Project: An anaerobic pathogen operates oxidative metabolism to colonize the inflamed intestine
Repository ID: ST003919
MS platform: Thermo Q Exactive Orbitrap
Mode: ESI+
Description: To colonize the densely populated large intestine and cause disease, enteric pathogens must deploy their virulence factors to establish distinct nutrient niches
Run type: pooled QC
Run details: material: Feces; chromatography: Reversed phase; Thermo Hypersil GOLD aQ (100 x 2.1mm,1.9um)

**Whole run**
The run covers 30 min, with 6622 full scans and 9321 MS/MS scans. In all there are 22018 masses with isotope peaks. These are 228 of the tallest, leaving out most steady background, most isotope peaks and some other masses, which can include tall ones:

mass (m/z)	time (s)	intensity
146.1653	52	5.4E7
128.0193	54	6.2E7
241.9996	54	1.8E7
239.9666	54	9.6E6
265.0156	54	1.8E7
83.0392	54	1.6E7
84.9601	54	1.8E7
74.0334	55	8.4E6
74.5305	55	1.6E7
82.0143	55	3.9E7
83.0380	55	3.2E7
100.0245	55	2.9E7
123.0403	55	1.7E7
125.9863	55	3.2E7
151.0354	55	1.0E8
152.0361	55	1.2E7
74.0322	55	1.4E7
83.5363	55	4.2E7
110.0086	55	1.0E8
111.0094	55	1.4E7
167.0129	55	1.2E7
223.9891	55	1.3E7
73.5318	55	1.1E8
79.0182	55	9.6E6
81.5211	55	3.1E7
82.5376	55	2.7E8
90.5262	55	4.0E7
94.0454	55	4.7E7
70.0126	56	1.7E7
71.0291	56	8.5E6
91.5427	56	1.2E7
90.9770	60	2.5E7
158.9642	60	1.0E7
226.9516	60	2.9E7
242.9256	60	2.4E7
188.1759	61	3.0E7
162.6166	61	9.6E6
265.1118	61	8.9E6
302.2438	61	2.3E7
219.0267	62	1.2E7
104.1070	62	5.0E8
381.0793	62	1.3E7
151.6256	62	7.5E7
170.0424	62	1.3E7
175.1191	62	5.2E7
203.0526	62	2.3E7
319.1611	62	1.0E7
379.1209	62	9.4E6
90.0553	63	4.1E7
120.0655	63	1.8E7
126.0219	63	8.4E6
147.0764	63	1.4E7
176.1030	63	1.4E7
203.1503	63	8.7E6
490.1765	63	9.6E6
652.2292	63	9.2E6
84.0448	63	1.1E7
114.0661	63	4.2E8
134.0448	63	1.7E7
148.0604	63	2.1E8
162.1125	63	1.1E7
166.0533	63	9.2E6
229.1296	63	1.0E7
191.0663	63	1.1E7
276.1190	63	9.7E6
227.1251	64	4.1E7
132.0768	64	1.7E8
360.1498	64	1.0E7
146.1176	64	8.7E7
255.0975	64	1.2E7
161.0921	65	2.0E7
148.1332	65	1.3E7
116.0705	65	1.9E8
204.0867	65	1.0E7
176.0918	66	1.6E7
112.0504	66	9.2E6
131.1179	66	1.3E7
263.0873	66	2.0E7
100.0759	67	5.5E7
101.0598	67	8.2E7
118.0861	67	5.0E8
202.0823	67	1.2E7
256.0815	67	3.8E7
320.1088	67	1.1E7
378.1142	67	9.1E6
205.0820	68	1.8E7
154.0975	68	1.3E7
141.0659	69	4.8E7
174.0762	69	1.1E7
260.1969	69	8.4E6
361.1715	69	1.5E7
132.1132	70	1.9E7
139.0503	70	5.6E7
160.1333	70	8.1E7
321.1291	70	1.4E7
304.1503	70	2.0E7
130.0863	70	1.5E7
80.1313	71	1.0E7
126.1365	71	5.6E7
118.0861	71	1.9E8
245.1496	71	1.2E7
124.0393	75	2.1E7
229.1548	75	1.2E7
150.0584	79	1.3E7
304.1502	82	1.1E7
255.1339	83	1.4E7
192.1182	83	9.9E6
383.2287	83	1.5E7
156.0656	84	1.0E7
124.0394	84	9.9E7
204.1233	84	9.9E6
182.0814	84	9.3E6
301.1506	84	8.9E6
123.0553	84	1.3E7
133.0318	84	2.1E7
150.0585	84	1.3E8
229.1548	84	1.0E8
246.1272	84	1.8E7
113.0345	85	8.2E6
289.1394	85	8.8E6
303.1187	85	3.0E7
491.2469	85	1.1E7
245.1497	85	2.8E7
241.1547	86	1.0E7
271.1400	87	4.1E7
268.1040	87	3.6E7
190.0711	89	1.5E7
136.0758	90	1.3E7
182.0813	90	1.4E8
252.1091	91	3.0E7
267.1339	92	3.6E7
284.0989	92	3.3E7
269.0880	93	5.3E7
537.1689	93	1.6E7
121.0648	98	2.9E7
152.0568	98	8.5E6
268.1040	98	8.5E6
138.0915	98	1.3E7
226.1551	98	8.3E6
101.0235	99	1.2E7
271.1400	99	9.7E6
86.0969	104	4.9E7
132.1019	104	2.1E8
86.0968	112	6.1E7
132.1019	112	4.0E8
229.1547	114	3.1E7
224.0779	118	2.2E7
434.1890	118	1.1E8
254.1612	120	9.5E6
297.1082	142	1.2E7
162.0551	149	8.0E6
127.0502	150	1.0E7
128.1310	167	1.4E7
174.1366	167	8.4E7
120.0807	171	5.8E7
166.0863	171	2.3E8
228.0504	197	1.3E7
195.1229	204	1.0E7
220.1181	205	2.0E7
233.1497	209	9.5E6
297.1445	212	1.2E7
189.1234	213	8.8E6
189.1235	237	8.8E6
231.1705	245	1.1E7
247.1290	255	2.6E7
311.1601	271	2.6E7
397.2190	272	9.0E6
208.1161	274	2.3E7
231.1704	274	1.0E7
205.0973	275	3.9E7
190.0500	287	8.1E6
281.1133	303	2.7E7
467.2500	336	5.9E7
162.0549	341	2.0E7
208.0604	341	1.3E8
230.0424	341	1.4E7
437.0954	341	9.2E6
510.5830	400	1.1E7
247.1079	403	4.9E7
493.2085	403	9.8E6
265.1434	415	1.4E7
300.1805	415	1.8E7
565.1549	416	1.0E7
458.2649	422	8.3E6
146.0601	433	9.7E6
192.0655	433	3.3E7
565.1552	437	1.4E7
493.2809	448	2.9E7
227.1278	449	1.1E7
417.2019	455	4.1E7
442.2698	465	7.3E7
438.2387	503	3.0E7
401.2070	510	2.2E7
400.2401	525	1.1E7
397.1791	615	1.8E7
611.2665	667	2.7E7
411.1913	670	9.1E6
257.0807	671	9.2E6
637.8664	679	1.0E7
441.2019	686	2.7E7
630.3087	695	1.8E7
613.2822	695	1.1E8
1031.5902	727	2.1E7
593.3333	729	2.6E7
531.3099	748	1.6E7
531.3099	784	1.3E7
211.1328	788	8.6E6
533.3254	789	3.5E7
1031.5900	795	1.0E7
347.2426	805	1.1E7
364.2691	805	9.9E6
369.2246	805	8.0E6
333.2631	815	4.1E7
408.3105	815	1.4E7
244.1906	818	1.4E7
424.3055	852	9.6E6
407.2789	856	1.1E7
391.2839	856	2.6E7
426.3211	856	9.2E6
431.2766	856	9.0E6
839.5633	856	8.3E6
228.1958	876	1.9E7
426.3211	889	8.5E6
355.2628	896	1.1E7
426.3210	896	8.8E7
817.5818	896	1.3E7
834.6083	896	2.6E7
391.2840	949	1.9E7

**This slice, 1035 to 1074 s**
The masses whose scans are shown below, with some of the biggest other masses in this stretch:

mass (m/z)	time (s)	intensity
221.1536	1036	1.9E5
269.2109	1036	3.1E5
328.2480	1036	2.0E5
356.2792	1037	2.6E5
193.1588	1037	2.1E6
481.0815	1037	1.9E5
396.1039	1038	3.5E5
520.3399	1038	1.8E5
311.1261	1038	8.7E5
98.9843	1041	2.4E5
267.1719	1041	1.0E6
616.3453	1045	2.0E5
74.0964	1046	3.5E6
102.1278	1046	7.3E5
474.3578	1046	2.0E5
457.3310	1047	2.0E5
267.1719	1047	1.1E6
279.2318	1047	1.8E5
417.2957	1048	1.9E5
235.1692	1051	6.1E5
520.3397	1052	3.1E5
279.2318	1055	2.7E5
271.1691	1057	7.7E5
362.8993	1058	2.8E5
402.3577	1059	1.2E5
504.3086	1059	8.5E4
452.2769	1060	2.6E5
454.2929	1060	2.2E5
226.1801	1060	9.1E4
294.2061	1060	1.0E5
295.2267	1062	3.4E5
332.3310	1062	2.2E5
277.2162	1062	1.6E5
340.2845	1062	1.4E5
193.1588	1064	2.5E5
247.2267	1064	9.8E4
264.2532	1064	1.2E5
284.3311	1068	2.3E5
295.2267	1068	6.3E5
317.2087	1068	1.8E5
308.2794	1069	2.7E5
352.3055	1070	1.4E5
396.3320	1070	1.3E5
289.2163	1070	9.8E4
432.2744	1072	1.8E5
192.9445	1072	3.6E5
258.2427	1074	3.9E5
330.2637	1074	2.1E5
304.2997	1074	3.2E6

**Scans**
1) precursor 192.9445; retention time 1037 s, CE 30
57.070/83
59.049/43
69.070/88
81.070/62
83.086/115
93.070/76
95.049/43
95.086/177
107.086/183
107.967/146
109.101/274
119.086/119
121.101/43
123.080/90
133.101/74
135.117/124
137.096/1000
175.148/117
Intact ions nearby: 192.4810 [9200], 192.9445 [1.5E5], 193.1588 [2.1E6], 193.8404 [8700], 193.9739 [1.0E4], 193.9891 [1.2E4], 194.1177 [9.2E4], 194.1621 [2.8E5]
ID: Unknown. The spectrum may be mixed.

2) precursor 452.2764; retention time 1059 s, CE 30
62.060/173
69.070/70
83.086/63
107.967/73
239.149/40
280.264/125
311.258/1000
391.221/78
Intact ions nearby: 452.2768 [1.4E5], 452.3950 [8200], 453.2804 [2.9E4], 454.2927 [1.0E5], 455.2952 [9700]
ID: lysophosphatidylethanolamine; LPE 16:1; C21H42NO7P; [M+H]+.
Fragment ions: 62.060 C2H8NO+; 69.070 C5H9+; 83.086 C6H11+; 280.264 C18H34NO+; 311.258 C19H35O3+

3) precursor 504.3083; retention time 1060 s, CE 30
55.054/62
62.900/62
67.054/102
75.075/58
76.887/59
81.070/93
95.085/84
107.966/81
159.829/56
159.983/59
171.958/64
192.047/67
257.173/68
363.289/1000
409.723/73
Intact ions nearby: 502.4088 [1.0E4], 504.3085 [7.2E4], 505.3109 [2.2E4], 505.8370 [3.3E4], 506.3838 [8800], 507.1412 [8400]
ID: lysophosphatidylethanolamine; LPE 20:3; C25H46NO7P; [M+H]+.
Fragment ions: 55.054 C4H7+; 67.054 C5H7+; 81.070 C6H9+; 95.085 C7H11+; 363.289 C23H39O3+

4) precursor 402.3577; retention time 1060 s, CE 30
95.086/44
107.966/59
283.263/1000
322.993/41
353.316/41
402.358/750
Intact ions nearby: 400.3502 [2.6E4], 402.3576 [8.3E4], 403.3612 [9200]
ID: Best ion formula, uncertain: C23H48NO4+.
Fragment ions: 95.086 C7H11+; 283.263 C18H35O2+; 402.358 C23H48NO4+ (precursor)

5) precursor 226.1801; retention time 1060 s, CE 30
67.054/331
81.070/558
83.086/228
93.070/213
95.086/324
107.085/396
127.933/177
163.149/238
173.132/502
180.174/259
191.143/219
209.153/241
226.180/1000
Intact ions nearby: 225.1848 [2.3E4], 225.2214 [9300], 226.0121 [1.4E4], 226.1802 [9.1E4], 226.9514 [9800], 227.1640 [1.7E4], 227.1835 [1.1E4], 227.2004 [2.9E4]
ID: Ion formula C13H24NO2+; adduct and structure open.
Fragment ions: 67.054 C5H7+; 81.070 C6H9+; 83.086 C6H11+; 93.070 C7H9+; 95.086 C7H11+; 107.085 C8H11+; 163.149 C12H19+; 173.132 C13H17+; 191.143 C13H19O+; 209.153 C13H21O2+; 226.180 C13H24NO2+ (precursor)

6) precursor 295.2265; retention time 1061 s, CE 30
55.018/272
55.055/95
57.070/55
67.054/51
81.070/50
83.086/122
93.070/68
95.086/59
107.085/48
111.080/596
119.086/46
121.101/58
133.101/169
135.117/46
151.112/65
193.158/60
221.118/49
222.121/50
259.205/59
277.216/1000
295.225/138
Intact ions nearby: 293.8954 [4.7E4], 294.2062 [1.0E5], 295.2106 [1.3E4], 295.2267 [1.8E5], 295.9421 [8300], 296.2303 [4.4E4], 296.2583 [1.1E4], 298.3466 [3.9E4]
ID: Likely the lipid FA 18:3;O (C18H30O3, [M+H]+).
Fragment ions: 55.018 C3H3O+; 55.055 C4H7+; 57.070 C4H9+; 67.054 C5H7+; 81.070 C6H9+; 83.086 C6H11+; 93.070 C7H9+; 95.086 C7H11+; 107.085 C8H11+; 111.080 C7H11O+; 119.086 C9H11+; 121.101 C9H13+; 133.101 C10H13+; 135.117 C10H15+; 151.112 C10H15O+; 259.205 C18H27O+; 277.216 C18H29O2+; 295.225 C18H31O3+ (precursor)

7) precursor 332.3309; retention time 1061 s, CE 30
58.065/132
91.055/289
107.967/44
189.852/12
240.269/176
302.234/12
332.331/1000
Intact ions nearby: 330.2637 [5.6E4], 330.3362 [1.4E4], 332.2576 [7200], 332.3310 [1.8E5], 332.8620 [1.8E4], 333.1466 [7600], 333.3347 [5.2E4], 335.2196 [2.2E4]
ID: Ion formula C23H42N+; adduct and structure open. Likely class: Benzene and substituted derivatives.
Fragment ions: 58.065 C3H8N+; 91.055 C7H7+; 240.269 C16H34N+; 332.331 C23H42N+ (precursor)

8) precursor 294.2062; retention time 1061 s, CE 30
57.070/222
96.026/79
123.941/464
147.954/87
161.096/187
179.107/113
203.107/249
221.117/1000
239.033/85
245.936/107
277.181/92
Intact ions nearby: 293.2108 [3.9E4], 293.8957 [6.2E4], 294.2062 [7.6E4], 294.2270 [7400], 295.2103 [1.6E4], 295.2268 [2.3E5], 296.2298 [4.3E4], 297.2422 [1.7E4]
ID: Ion C17H28NO3+, likely [M+NH4]+ of C17H24O3; structure open.
Fragment ions: 57.070 C4H9+; 161.096 C11H13O+; 179.107 C11H15O2+; 221.117 C13H17O3+; 277.181 C17H25O3+

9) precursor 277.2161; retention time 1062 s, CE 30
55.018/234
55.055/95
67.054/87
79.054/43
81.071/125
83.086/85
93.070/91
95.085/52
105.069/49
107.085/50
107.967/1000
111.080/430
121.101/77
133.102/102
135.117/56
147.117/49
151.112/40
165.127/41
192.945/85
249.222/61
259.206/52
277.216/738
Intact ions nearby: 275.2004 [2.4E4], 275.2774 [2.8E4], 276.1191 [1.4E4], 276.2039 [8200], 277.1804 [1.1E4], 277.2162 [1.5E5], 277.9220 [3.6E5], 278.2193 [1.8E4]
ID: Appears at about the same time as scan 6, and together they fit one molecule, C18H30O3, as [M+H]+ there and [M+H-H2O]+ here. The ion is then C18H29O2+.

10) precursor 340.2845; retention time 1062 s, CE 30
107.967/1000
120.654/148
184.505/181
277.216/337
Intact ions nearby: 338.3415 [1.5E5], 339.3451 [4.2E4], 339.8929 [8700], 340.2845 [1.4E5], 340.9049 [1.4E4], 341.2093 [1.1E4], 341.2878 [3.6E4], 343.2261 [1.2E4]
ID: Best ion formula, uncertain: C20H38NO3+. Some main peaks are unassigned, so the spectrum may be mixed.

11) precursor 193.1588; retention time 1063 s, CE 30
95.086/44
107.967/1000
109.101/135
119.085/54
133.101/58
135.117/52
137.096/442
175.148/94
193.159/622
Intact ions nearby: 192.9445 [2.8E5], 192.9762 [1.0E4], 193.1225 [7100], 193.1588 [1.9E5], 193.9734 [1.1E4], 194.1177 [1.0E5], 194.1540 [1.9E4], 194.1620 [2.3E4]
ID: Ion formula C13H21O+; adduct and structure open. The spectrum may be mixed.

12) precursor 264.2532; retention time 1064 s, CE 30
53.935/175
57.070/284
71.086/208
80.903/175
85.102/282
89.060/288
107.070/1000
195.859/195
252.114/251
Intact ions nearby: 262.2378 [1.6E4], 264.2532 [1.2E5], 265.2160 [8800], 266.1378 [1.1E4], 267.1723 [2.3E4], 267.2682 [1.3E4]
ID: Tentatively 2-(2-decoxyethoxy)ethanol, CCCCCCCCCCOCCOCCO or a related isomer (C14H30O3, [M+NH4]+). Likely class: Organooxygen compounds.
Fragment ions: 57.070 C4H9+; 71.086 C5H11+; 85.102 C6H13+; 107.070 C4H11O3+

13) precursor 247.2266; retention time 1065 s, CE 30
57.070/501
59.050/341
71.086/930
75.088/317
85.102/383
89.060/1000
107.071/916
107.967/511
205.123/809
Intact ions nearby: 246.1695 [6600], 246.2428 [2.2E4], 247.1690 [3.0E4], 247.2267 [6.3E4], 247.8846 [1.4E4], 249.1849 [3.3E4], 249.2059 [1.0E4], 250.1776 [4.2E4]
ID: Appears at about the same time as scan 12, and the two masses fit one molecule, C14H30O3, as [M+NH4]+ there and [M+H]+ here. Tentatively 2-(2-decoxyethoxy)ethanol, CCCCCCCCCCOCCOCCO or a related isomer (C14H30O3, [M+H]+).
Fragment ions: 57.070 C4H9+; 59.050 C3H7O+; 71.086 C5H11+; 85.102 C6H13+; 107.071 C4H11O3+

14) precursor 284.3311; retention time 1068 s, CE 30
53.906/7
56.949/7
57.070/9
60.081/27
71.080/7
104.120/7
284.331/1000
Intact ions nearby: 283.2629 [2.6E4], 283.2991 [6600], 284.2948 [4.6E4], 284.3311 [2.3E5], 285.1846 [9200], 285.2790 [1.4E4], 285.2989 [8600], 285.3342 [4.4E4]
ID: Ion formula C19H42N+; adduct and structure open. Likely class: Organonitrogen compounds.
Fragment ions: 57.070 C4H9+; 60.081 C3H10N+; 284.331 C19H42N+ (precursor)

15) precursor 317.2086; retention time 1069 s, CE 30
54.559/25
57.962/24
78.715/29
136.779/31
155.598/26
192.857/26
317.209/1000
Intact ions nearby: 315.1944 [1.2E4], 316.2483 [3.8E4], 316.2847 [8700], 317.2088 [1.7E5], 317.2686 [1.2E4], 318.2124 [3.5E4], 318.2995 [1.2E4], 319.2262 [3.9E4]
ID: Ion formula C18H30NaO3+; adduct and structure open. This ion alone may not settle the call.

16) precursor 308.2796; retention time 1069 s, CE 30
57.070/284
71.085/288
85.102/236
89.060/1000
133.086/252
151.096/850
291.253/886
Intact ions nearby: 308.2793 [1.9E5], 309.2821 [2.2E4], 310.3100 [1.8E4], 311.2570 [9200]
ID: Ion C16H38NO4+, likely [M+NH4]+ of C16H34O4; structure open. Likely class: Organooxygen compounds.
Fragment ions: 57.070 C4H9+; 71.085 C5H11+; 85.102 C6H13+; 151.096 C6H15O4+; 291.253 C16H35O4+
Candidates for C16H34O4 [M+NH4]+, with the chance of each: 2-[2-(2-decoxyethoxy)ethoxy]ethanol, CCCCCCCCCCOCCOCCOCCO 49%; 2-[2-[2-(8-methylnonoxy)ethoxy]ethoxy]ethanol, CC(C)CCCCCCCOCCOCCOCCO 14%; 2-[2-[2-(3-methylnonoxy)ethoxy]ethoxy]ethanol, CCCCCCC(C)CCOCCOCCOCCO 6%; 2-[2-[2-(7-methylnonoxy)ethoxy]ethoxy]ethanol, CCC(C)CCCCCCOCCOCCOCCO 4%; something else 27%

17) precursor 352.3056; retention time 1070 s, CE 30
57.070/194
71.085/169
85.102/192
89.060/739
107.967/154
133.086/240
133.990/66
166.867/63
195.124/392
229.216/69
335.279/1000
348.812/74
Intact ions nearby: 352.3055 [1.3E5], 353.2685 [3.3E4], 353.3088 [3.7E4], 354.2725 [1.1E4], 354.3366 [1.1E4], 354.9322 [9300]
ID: Ion C18H42NO5+, likely [M+NH4]+ of C18H38O5; structure open. Likely class: Organooxygen compounds.
Fragment ions: 57.070 C4H9+; 71.085 C5H11+; 85.102 C6H13+; 195.124 C8H19O5+; 335.279 C18H39O5+
Candidates for C18H38O5 [M+NH4]+, with the chance of each: 2-[2-[2-(2-decoxyethoxy)ethoxy]ethoxy]ethanol, CCCCCCCCCCOCCOCCOCCOCCO 37%; 2-[2-[2-[2-(8-methylnonoxy)ethoxy]ethoxy]ethoxy]ethanol, CC(C)CCCCCCCOCCOCCOCCOCCO 5%; something else 58%

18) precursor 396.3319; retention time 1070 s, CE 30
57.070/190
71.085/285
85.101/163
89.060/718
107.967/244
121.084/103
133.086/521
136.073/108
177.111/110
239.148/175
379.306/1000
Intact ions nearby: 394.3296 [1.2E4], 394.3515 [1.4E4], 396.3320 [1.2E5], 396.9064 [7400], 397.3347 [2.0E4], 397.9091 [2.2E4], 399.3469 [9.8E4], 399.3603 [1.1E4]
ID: Ion C20H46NO6+, likely [M+NH4]+ of C20H42O6; structure open. Likely class: Organooxygen compounds.
Fragment ions: 57.070 C4H9+; 71.085 C5H11+; 85.101 C6H13+; 89.060 C4H9O2+; 133.086 C6H13O3+; 239.148 C10H23O6+; 379.306 C20H43O6+
Candidates for C20H42O6 [M+NH4]+, with the chance of each: 2-[2-[2-[2-(2-decoxyethoxy)ethoxy]ethoxy]ethoxy]ethanol, CCCCCCCCCCOCCOCCOCCOCCOCCO 52%; CCCCC(C)CCCCOCCOCCOCCOCCOCCO 6%; CCCCCCC(C)CCOCCOCCOCCOCCOCCO 5%; CC(C)CCCCCCCOCCOCCOCCOCCOCCO 4%; CCCCCC(C)CCCOCCOCCOCCOCCOCCO 4%; something else 29%

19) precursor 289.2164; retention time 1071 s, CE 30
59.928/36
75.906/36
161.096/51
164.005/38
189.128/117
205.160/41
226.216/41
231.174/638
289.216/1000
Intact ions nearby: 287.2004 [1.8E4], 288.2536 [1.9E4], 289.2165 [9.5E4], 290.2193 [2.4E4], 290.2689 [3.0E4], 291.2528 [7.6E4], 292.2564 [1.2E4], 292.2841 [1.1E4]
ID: Ion formula C19H29O2+; adduct and structure open.
Fragment ions: 161.096 C11H13O+; 189.128 C13H17O+; 205.160 C14H21O+; 231.174 C16H23O+; 289.216 C19H29O2+ (precursor)
Candidates for C19H28O2 [M+H]+, with the chance of each: CC1COC(C)(c2ccc3c(c2)C(C)(C)CCC3(C)C)O1 22%; Cc1cc2c(cc1C1OCC(C)O1)C(C)(C)CCC2(C)C 7%; 1-[2,4,6-tri(propan-2-yl)phenyl]butane-1,3-dione, CC(=O)CC(=O)c1c(C(C)C)cc(C(C)C)cc1C(C)C 5%; something else 66%

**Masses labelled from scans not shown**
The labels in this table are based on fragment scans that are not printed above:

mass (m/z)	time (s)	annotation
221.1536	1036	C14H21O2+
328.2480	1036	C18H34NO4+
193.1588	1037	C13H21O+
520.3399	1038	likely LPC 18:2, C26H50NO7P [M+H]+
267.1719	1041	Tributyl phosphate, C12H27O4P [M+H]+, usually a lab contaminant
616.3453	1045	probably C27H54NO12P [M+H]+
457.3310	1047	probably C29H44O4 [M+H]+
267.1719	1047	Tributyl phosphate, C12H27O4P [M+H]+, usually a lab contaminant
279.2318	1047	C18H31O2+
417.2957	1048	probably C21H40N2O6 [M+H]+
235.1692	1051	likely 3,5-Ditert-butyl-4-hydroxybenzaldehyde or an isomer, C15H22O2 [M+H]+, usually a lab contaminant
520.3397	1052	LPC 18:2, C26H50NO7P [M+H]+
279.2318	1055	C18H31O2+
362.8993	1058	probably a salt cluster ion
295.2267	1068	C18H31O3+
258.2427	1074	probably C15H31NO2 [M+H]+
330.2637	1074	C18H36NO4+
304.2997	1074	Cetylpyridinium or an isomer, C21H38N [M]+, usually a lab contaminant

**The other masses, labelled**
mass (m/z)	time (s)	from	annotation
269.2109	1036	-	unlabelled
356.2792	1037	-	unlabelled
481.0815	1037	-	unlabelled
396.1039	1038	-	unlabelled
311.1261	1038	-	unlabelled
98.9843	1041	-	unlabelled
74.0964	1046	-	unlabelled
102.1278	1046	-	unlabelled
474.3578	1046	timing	probably [M+NH4]+ of the molecule that gives 457.3310 (C29H44O4)
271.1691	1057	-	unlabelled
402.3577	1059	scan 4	tentatively C23H48NO4+
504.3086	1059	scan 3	LPE 20:3, C25H46NO7P [M+H]+
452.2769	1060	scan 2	LPE 16:1, C21H42NO7P [M+H]+
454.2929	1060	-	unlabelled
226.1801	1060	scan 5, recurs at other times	C13H24NO2+ (perhaps background, or a peak's tail)
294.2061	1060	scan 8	probably C17H24O3 [M+NH4]+
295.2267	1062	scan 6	likely FA 18:3;O, C18H30O3 [M+H]+
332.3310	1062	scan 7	C23H42N+
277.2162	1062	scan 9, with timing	probably [M+H-H2O]+ of the molecule that gives 295.2267 (likely FA 18:3;O)
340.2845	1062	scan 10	tentatively C20H38NO3+ (the spectrum may be mixed)
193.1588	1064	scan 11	probably C13H21O+ (the spectrum may be mixed)
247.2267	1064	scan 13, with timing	probably [M+H]+ of the molecule that gives 264.2532 (tentatively 2-(2-decoxyethoxy)ethanol or an isomer), usually a lab contaminant
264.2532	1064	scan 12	tentatively 2-(2-decoxyethoxy)ethanol or an isomer, C14H30O3 [M+NH4]+, usually a lab contaminant
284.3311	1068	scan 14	C19H42N+
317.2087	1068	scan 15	probably C18H30NaO3+
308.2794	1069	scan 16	probably C16H34O4 [M+NH4]+
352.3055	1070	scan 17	probably C18H38O5 [M+NH4]+
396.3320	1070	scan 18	probably C20H42O6 [M+NH4]+
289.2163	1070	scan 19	C19H29O2+
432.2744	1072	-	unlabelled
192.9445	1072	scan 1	unlabelled

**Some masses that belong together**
- At 1047 s, 2 masses probably come from one molecule, C29H44O4: 457.3310 [M+H]+ and 474.3578 [M+NH4]+.
- At 1062 s, 2 masses probably come from one molecule, likely FA 18:3;O (C18H30O3): 295.2267 [M+H]+ and 277.2162 [M+H-H2O]+.
- At 1064 s, 2 masses probably come from one molecule, tentatively 2-(2-decoxyethoxy)ethanol or an isomer (C14H30O3), usually a lab contaminant: 264.2532 [M+NH4]+ and 247.2267 [M+H]+.